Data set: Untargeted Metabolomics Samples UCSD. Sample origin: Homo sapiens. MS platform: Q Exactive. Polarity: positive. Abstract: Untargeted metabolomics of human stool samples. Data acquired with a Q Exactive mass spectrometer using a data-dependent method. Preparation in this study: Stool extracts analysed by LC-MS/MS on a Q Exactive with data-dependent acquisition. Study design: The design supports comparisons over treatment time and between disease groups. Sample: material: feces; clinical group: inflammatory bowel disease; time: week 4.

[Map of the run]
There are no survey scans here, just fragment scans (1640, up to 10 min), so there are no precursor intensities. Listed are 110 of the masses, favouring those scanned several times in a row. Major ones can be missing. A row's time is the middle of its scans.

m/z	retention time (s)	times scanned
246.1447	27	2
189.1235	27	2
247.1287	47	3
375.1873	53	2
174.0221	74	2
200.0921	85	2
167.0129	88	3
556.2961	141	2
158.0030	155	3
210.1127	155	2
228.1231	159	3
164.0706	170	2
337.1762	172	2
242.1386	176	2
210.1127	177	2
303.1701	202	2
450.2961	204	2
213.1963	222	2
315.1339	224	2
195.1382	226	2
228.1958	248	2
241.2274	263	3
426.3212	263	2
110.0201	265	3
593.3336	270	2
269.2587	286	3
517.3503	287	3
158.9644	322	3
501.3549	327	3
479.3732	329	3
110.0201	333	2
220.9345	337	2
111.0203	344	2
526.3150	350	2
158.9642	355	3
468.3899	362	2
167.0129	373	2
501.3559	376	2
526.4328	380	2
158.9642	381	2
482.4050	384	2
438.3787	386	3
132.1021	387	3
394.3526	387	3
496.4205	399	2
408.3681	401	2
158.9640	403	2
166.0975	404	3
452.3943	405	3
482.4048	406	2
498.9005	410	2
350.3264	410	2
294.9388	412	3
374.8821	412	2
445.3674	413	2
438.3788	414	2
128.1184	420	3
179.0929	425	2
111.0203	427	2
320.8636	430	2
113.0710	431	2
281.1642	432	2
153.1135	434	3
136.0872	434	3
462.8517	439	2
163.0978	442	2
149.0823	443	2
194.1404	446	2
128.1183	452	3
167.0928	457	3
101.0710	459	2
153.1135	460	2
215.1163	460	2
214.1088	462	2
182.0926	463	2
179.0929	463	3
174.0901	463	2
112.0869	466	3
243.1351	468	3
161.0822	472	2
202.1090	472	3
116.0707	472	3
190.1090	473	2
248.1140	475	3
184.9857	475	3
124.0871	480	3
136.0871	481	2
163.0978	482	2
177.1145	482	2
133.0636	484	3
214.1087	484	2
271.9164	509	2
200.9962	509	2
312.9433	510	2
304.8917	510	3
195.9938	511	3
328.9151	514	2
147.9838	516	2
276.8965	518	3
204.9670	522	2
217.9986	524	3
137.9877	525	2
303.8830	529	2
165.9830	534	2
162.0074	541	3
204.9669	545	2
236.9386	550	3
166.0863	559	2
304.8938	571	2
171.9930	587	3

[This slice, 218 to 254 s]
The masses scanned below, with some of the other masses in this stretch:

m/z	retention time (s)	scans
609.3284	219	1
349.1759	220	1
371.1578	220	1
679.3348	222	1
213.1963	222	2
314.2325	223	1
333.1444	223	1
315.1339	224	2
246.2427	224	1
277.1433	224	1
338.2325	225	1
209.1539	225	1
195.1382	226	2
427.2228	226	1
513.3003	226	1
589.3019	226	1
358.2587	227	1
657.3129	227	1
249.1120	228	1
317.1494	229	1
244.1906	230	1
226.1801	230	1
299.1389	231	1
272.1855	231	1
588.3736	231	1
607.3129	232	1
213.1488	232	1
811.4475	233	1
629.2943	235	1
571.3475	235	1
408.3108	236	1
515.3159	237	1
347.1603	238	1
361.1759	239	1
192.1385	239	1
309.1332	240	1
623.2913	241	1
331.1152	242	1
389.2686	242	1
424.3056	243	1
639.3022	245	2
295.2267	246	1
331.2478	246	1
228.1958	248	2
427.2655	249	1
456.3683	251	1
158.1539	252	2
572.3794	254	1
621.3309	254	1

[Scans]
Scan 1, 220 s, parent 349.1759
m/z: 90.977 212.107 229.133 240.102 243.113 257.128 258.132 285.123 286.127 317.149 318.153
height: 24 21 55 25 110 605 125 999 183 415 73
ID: C18H25N2O5+; most likely C18H24N2O5 as [M+H]+. No structure assigned. (p = 0.94).
Peak formulas, by exact mass: 229.133 C14H17N2O+; 243.113 C14H15N2O2+; 257.128 C15H17N2O2+ loss of C3H8O3; 285.123 C16H17N2O3+; 317.149 C17H21N2O4+ loss of CH4O

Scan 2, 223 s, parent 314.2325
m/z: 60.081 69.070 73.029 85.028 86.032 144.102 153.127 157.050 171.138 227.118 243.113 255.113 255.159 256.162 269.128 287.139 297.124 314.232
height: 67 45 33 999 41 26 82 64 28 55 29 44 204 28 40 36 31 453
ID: [M+H]+ of CAR 10:1, C17H31NO4 (rule-based lipid annotation).
Peak formulas, by exact mass: 60.081 C3H10N+; 69.070 C5H9+; 85.028 C4H5O2+; 153.127 C10H17O+; 157.050 C7H9O4+; 255.159 C14H23O4+ loss of C3H9N; 314.232 C17H32NO4+ precursor

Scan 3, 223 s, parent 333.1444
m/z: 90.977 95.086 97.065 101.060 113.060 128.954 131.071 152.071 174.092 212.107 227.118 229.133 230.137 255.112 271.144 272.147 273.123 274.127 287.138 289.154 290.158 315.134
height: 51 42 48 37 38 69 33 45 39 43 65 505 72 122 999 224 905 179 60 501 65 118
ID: C17H21N2O5+; most likely C17H20N2O5 as [M+H]+. No structure assigned. (p = 0.96).
Peak formulas, by exact mass: 95.086 C7H11+; 97.065 C6H9O+; 152.071 C8H10NO2+; 212.107 C14H14NO+; 227.118 C14H15N2O+; 229.133 C14H17N2O+; 255.112 C15H15N2O2+ loss of C2H6O3; 271.144 C16H19N2O2+ loss of CH2O3; 273.123 C15H17N2O3+ loss of C2H4O2; 287.138 C16H19N2O3+ loss of CH2O2; 289.154 C16H21N2O3+ loss of CO2; 315.134 C17H19N2O4+ loss of H2O
Candidates for C17H20N2O5 [M+H]+, with the chance of each: 11% CCC1=C(C)C(=O)NC1=Cc1[nH]c(C(=O)O)c(CCC(=O)O)c1C; 89% none of these

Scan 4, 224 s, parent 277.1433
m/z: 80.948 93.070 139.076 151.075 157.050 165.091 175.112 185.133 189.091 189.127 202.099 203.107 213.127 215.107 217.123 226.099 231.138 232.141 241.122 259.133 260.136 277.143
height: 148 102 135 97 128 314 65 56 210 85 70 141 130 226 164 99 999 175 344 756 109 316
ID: C16H21O4+; most likely C16H20O4 as [M+H]+. No structure assigned. (p = 0.83).
Peak formulas, by exact mass: 93.070 C7H9+; 139.076 C8H11O2+; 151.075 C9H11O2+; 157.050 C7H9O4+; 165.091 C10H13O2+; 175.112 C12H15O+; 185.133 C14H17+ loss of C2H4O4; 189.091 C12H13O2+ loss of C4H8O2; 189.127 C13H17O+ loss of C3H4O3; 203.107 C13H15O2+ loss of C3H6O2; 213.127 C15H17O+ loss of CH2O2 + H2O; 215.107 C14H15O2+ loss of C2H6O2; 217.123 C14H17O2+ loss of C2H4O2; 231.138 C15H19O2+ loss of CH2O2; 241.122 C16H17O2+ loss of 2 H2O; 259.133 C16H19O3+ loss of H2O; 277.143 C16H21O4+ precursor
Candidates, with the chance of each: 21% CC1=C(C)C(=O)C(CCC2(C)CCC(=O)O2)=C(C)C1=O as [M+H]+; 16% CC(=CCC1=C(C)C(=O)C(C)=C(C)C1=O)CCC(=O)O as [M+H]+; 7% Tocopheronic acid, CC1=C(C)C(=O)C(CCC(C)(O)CCC(=O)O)=C(C)C1=O as [M+H-H2O]+; 56% none of these

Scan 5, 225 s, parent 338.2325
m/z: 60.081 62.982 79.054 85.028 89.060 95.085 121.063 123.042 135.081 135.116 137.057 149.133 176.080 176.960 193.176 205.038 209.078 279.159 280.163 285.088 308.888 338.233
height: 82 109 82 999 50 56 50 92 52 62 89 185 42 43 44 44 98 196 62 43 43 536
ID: acylcarnitine; CAR 12:3; C19H31NO4; [M+H]+.
Peak formulas, by exact mass: 60.081 C3H10N+; 79.054 C6H7+; 85.028 C4H5O2+; 95.085 C7H11+; 135.081 C9H11O+; 135.116 C10H15+; 149.133 C11H17+; 279.159 C16H23O4+ loss of C3H9N; 338.233 C19H32NO4+ precursor

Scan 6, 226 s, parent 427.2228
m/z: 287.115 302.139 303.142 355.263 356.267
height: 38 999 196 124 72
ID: Ranked ion formulas (unconfirmed): C24H31N2O5+ 0.36.

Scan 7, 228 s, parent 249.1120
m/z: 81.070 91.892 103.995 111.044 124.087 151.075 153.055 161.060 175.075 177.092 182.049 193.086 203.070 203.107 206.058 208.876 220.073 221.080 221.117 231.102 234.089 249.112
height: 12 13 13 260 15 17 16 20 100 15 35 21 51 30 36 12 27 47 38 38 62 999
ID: C14H17O4+; most likely C14H16O4 as [M+H]+. No structure assigned. (p = 0.70).
Peak formulas, by exact mass: 81.070 C6H9+; 111.044 C6H7O2+; 151.075 C9H11O2+ loss of C5H6O2; 153.055 C8H9O3+ loss of C6H8O; 161.060 C10H9O2+ loss of C4H8O2; 175.075 C11H11O2+ loss of C3H6O2; 177.092 C11H13O2+ loss of C3H4O2; 193.086 C11H13O3+ loss of C3H4O; 203.070 C12H11O3+ loss of C2H6O; 203.107 C13H15O2+ loss of CH2O2; 206.058 C11H10O4+•; 220.073 C12H12O4+•; 221.080 C12H13O4+ loss of C2H4; 221.117 C13H17O3+ loss of CO; 231.102 C14H15O3+ loss of H2O; 234.089 C13H14O4+•; 249.112 C14H17O4+ precursor

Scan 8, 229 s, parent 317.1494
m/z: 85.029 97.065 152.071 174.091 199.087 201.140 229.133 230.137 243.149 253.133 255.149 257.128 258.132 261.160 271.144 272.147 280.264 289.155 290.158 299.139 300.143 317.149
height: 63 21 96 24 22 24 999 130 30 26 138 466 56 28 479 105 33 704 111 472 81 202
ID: C17H21N2O4+; most likely C17H20N2O4 as [M+H]+. No structure assigned. (p = 0.84). Likely class: Tetrapyrroles and derivatives.
Peak formulas, by exact mass: 85.029 C4H5O2+; 152.071 C8H10NO2+; 229.133 C14H17N2O+ loss of C3H4O3; 255.149 C16H19N2O+ loss of CH2O3; 257.128 C15H17N2O2+ loss of C2H4O2; 271.144 C16H19N2O2+ loss of CH2O2; 289.155 C16H21N2O3+ loss of CO; 299.139 C17H19N2O3+ loss of H2O; 317.149 C17H21N2O4+ precursor
Candidates for C17H20N2O4 [M+H]+, with the chance of each: 11% CCC1=C(C)C(=O)NC1=Cc1[nH]c(C=O)c(CCC(=O)O)c1C (in silico); 5% CCC1=C(C)C(=Cc2[nH]c(C=O)c(CCC(=O)O)c2C)NC1=O (in silico); 84% none of these

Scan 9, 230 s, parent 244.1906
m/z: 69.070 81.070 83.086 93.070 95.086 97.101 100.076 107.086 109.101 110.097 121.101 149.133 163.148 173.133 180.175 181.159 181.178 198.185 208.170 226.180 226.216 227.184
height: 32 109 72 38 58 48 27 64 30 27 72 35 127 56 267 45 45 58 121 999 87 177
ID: C13H26NO3+; most likely C13H25NO3 as [M+H]+. No structure assigned. (p = 0.97). Likely class: Fatty Acyls.
Peak formulas, by exact mass: 81.070 C6H9+; 83.086 C6H11+; 95.086 C7H11+; 97.101 C7H13+; 107.086 C8H11+; 121.101 C9H13+; 163.148 C12H19+; 173.133 C13H17+; 180.175 C12H22N+ loss of CH2O2 + H2O; 181.159 C12H21O+ loss of CH5NO2; 198.185 C12H24NO+ loss of CH2O2; 208.170 C13H22NO+ loss of 2 H2O; 226.180 C13H24NO2+ loss of H2O
Candidates for C13H25NO3 [M+H]+, with the chance of each: 21% 13-amino-13-oxotridecanoic acid, NC(=O)CCCCCCCCCCCC(=O)O (in silico); 79% none of these

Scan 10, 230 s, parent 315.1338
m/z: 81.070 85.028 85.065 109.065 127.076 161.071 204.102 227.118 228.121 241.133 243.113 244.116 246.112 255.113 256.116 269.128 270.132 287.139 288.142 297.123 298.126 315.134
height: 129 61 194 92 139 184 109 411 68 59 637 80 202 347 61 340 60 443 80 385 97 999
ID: C17H19N2O4+; most likely C17H18N2O4 as [M+H]+. No structure assigned. (p = 0.85).
Peak formulas, by exact mass: 81.070 C6H9+; 85.028 C4H5O2+; 85.065 C5H9O+; 109.065 C7H9O+; 127.076 C7H11O2+; 161.071 C9H9N2O+; 204.102 C12H14NO2+; 227.118 C14H15N2O+ loss of C3H4O3; 241.133 C15H17N2O+ loss of C2H2O3; 243.113 C14H15N2O2+ loss of C3H4O2; 246.112 C14H16NO3+ loss of C3H3NO; 255.113 C15H15N2O2+ loss of C2H4O2; 269.128 C16H17N2O2+ loss of CH2O2; 287.139 C16H19N2O3+ loss of CO; 297.123 C17H17N2O3+ loss of H2O; 315.134 C17H19N2O4+ precursor

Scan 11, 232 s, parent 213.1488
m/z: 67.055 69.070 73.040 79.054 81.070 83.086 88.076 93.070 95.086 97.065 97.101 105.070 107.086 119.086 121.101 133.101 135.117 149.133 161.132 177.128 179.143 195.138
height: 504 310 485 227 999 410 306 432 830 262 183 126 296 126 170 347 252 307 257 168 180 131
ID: The ion is C12H21O3+. (p = 1.00).
Peak formulas, by exact mass: 67.055 C5H7+; 69.070 C5H9+; 79.054 C6H7+; 81.070 C6H9+; 83.086 C6H11+; 93.070 C7H9+; 95.086 C7H11+; 97.065 C6H9O+; 97.101 C7H13+; 105.070 C8H9+; 107.086 C8H11+; 119.086 C9H11+; 121.101 C9H13+ loss of C3H8O3; 133.101 C10H13+; 135.117 C10H15+ loss of C2H6O3; 149.133 C11H17+ loss of CH2O2 + H2O; 177.128 C12H17O+ loss of 2 H2O; 195.138 C12H19O2+ loss of H2O

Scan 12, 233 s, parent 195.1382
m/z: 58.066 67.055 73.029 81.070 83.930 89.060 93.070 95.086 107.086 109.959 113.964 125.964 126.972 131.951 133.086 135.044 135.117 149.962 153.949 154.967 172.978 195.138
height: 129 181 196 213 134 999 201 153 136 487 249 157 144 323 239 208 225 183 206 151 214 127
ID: C12H19O2+; most likely C12H18O2 as [M+H]+. No structure assigned.

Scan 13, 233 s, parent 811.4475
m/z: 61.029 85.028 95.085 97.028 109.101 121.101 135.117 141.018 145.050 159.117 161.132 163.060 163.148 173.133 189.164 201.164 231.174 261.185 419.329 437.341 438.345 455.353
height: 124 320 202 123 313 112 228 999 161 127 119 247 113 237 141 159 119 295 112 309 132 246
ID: [M+H]+ of C42H66O15; probably Spinasaponin B, CC1(C)CCC2(C(=O)O)CCC3(C)C(=CCC4C5(C)CCC(OC6OC(C(=O)O)C(O)C(OC7OC(CO)C(O)C(O)C7O)C6O)C(C)(CO)C5CCC43C)C2C1 or a near isomer. (p = 0.88).
Peak formulas, by exact mass: 61.029 C2H5O2+; 85.028 C4H5O2+; 95.085 C7H11+; 97.028 C5H5O2+; 109.101 C8H13+; 121.101 C9H13+; 135.117 C10H15+; 141.018 C6H5O4+; 145.050 C6H9O4+; 159.117 C12H15+; 161.132 C12H17+; 163.060 C6H11O5+; 163.148 C12H19+; 173.133 C13H17+; 189.164 C14H21+; 201.164 C15H21+; 231.174 C16H23O+; 261.185 C17H25O2+; 437.341 C30H45O2+; 455.353 C30H47O3+

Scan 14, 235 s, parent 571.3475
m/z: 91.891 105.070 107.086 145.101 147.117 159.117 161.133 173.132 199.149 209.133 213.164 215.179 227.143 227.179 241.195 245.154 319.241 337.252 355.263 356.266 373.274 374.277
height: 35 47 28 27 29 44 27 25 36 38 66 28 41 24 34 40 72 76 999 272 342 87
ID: The ion is C30H51O10+. Much of the strong signal is not assigned to this ion.

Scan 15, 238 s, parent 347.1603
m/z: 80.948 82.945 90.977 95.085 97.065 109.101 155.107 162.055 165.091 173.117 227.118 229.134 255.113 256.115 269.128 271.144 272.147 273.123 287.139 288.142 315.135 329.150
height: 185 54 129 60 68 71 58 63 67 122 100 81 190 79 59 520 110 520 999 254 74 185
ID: Ion formula probably C18H23N2O5+. (p = 0.78).
Peak formulas, by exact mass: 95.085 C7H11+; 97.065 C6H9O+; 109.101 C8H13+; 155.107 C9H15O2+; 162.055 C9H8NO2+; 165.091 C10H13O2+; 173.117 C9H17O3+; 227.118 C14H15N2O+; 229.134 C14H17N2O+; 255.113 C15H15N2O2+ loss of C3H8O3; 269.128 C16H17N2O2+ loss of C2H6O3; 271.144 C16H19N2O2+ loss of C2H4O3; 273.123 C15H17N2O3+ loss of C3H6O2; 287.139 C16H19N2O3+ loss of C2H4O2; 315.135 C17H19N2O4+ loss of CH4O; 329.150 C18H21N2O4+ loss of H2O

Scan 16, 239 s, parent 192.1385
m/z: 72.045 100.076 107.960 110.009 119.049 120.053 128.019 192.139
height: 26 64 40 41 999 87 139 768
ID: The ion is C12H18NO+. (p = 1.00). Likely class: Benzene and substituted derivatives.
Peak formulas, by exact mass: 100.076 C5H10NO+ loss of C7H8; 119.049 C8H7O+ loss of C4H11N; 192.139 C12H18NO+ precursor

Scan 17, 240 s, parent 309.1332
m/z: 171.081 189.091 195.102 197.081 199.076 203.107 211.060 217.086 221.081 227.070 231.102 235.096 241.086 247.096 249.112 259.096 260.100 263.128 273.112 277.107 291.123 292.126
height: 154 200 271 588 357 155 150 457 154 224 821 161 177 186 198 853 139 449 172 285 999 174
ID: C16H21O6+; most likely C16H20O6 as [M+H]+. No structure assigned. (p = 0.95). Likely class: Prenol lipids.
Peak formulas, by exact mass: 171.081 C12H11O+; 189.091 C12H13O2+; 195.102 C11H15O3+; 197.081 C10H13O4+; 199.076 C13H11O2+; 203.107 C13H15O2+; 211.060 C10H11O5+ loss of C6H10O; 217.086 C13H13O3+ loss of C3H8O3; 221.081 C12H13O4+ loss of C4H8O2; 227.070 C14H11O3+; 231.102 C14H15O3+ loss of C2H6O3; 235.096 C13H15O4+ loss of C3H6O2; 241.086 C15H13O3+; 247.096 C14H15O4+ loss of C2H6O2; 249.112 C14H17O4+ loss of C2H4O2; 259.096 C15H15O4+; 263.128 C15H19O4+ loss of CH2O2; 273.112 C16H17O4+ loss of 2 H2O; 277.107 C15H17O5+ loss of CH4O; 291.123 C16H19O5+ loss of H2O

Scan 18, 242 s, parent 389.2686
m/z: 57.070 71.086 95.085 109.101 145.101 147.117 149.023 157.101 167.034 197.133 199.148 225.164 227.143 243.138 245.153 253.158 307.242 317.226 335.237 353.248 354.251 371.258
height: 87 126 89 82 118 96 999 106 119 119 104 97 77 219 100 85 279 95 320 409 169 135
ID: The ion is C24H37O4+. (p = 1.00). Likely class: Steroids and steroid derivatives.
Peak formulas, by exact mass: 57.070 C4H9+; 71.086 C5H11+; 95.085 C7H11+; 109.101 C8H13+; 145.101 C11H13+; 147.117 C11H15+; 149.023 C8H5O3+; 157.101 C12H13+; 167.034 C8H7O4+; 197.133 C15H17+; 199.148 C15H19+; 225.164 C17H21+; 227.143 C16H19O+; 243.138 C16H19O2+; 245.153 C16H21O2+; 307.242 C23H31+; 317.226 C24H29+; 335.237 C24H31O+ loss of 3 H2O; 353.248 C24H33O2+ loss of 2 H2O; 371.258 C24H35O3+ loss of H2O

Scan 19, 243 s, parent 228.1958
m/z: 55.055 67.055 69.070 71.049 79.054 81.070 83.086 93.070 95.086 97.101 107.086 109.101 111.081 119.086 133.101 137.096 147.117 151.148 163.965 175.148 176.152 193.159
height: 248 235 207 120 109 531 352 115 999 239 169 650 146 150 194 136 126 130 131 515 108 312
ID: The ion is C13H26NO2+. (p = 1.00). Likely class: Fatty Acyls.
Peak formulas, by exact mass: 55.055 C4H7+; 67.055 C5H7+; 69.070 C5H9+; 71.049 C4H7O+; 79.054 C6H7+; 81.070 C6H9+; 83.086 C6H11+; 93.070 C7H9+; 95.086 C7H11+; 97.101 C7H13+; 107.086 C8H11+; 109.101 C8H13+; 111.081 C7H11O+; 119.086 C9H11+; 133.101 C10H13+; 147.117 C11H15+; 151.148 C11H19+ loss of C2H7NO2; 175.148 C13H19+ loss of 2 H2O + NH3; 193.159 C13H21O+ loss of H2O + NH3

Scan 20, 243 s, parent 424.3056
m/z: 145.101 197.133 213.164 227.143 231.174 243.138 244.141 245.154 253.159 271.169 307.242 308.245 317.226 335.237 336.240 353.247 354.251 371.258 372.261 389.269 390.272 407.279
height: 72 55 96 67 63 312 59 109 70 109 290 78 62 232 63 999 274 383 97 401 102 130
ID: Likely 3-alpha-7-beta-12-keto, CC(CCC(=O)O)C1CCC2C3C(O)CC4CC(O)CCC4(C)C3CC(=O)C12C (C24H38O5, [M+NH4]+). (p = 0.81). Likely class: Steroids and steroid derivatives.
Peak formulas, by exact mass: 145.101 C11H13+; 197.133 C15H17+; 213.164 C16H21+; 227.143 C16H19O+; 231.174 C16H23O+; 307.242 C23H31+; 335.237 C24H31O+; 353.247 C24H33O2+; 371.258 C24H35O3+ loss of 2 H2O + NH3; 389.269 C24H37O4+ loss of H2O + NH3; 407.279 C24H39O5+ loss of NH3
Candidates for C24H38O5 [M+NH4]+, with the chance of each: 81% 3-alpha-7-beta-12-keto, CC(CCC(=O)O)C1CCC2C3C(O)CC4CC(O)CCC4(C)C3CC(=O)C12C; 19% none of these

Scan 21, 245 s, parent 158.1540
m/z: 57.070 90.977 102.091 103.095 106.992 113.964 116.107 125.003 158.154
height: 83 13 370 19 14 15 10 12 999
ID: C9H20NO+; most likely C9H19NO as [M+H]+. No structure assigned. (p = 0.97).
Peak formulas, by exact mass: 57.070 C4H9+; 102.091 C5H12NO+ loss of C4H8; 158.154 C9H20NO+ precursor

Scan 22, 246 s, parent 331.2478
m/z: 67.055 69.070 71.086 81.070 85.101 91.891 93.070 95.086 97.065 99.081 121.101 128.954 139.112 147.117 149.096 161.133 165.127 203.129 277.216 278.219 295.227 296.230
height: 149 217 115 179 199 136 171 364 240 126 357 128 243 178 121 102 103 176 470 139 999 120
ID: C18H35O5+; most likely C18H34O5 as [M+H]+. No structure assigned. (p = 0.95).
Peak formulas, by exact mass: 67.055 C5H7+; 69.070 C5H9+; 71.086 C5H11+; 81.070 C6H9+; 85.101 C6H13+; 93.070 C7H9+; 95.086 C7H11+; 97.065 C6H9O+; 99.081 C6H11O+; 121.101 C9H13+; 139.112 C9H15O+; 147.117 C11H15+; 149.096 C10H13O+; 161.133 C12H17+; 165.127 C11H17O+; 203.129 C10H19O4+; 277.216 C18H29O2+ loss of 3 H2O; 295.227 C18H31O3+ loss of 2 H2O

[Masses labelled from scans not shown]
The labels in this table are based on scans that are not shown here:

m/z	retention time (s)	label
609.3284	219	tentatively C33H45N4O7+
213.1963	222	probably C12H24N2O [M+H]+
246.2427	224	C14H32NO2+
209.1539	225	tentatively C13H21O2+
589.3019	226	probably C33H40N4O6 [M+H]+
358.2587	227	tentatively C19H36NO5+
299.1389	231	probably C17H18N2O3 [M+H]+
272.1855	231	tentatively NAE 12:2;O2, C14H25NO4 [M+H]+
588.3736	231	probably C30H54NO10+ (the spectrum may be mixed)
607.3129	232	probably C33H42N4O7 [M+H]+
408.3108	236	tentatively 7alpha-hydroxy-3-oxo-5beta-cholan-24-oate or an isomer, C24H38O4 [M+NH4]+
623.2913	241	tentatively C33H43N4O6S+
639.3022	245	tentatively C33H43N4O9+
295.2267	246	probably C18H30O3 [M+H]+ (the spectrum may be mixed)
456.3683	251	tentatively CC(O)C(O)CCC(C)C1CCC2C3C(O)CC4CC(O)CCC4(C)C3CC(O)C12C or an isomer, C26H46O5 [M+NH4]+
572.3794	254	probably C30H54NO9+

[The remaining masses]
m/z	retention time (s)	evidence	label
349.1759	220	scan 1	probably C18H24N2O5 [M+H]+
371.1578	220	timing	probably [M+Na]+ of the molecule that gives 349.1759 (C18H24N2O5)
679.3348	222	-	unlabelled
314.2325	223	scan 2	CAR 10:1, C17H31NO4 [M+H]+
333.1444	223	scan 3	probably C17H20N2O5 [M+H]+
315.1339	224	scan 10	probably C17H18N2O4 [M+H]+
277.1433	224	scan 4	probably C16H20O4 [M+H]+
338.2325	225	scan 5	CAR 12:3, C19H31NO4 [M+H]+
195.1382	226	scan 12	probably C12H18O2 [M+H]+
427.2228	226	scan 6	unlabelled
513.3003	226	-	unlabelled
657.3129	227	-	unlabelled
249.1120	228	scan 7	probably C14H16O4 [M+H]+
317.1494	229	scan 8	probably C17H20N2O4 [M+H]+
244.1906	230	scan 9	probably C13H25NO3 [M+H]+
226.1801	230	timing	probably [M+H-H2O]+ of the molecule that gives 244.1906 (C13H25NO3)
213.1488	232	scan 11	C12H21O3+
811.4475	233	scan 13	likely Spinasaponin B or an isomer, C42H66O15 [M+H]+
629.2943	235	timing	probably [M+Na]+ of the molecule that gives 607.3129 (C33H42N4O7)
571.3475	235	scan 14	probably C30H51O10+ (the spectrum may be mixed)
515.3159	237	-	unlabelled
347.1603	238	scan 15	tentatively C18H23N2O5+
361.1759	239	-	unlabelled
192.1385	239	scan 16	C12H18NO+
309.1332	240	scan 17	probably C16H20O6 [M+H]+
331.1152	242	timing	probably [M+Na]+ of the molecule that gives 309.1332 (C16H20O6)
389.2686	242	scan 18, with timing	probably [M+H-H2O]+ of the molecule that gives 424.3056 (likely 3-alpha-7-beta-12-keto)
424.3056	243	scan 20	likely 3-alpha-7-beta-12-keto, C24H38O5 [M+NH4]+
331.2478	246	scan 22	probably C18H34O5 [M+H]+
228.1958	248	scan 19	C13H26NO2+
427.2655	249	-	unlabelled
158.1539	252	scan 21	probably C9H19NO [M+H]+
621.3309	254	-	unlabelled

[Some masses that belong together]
- At 220 s, 2 masses probably come from one molecule, C18H24N2O5: 349.1759 [M+H]+ and 371.1578 [M+Na]+.
- At 230 s, 2 masses probably come from one molecule, C13H25NO3: 244.1906 [M+H]+ and 226.1801 [M+H-H2O]+.
- At 232 s, 2 masses probably come from one molecule, C33H42N4O7: 607.3129 [M+H]+ and 629.2943 [M+Na]+.
- At 240 s, 2 masses probably come from one molecule, C16H20O6: 309.1332 [M+H]+ and 331.1152 [M+Na]+.
- At 243 s, 2 masses probably come from one molecule, likely 3-alpha-7-beta-12-keto (C24H38O5): 424.3056 [M+NH4]+ and 389.2686 [M+H-H2O]+.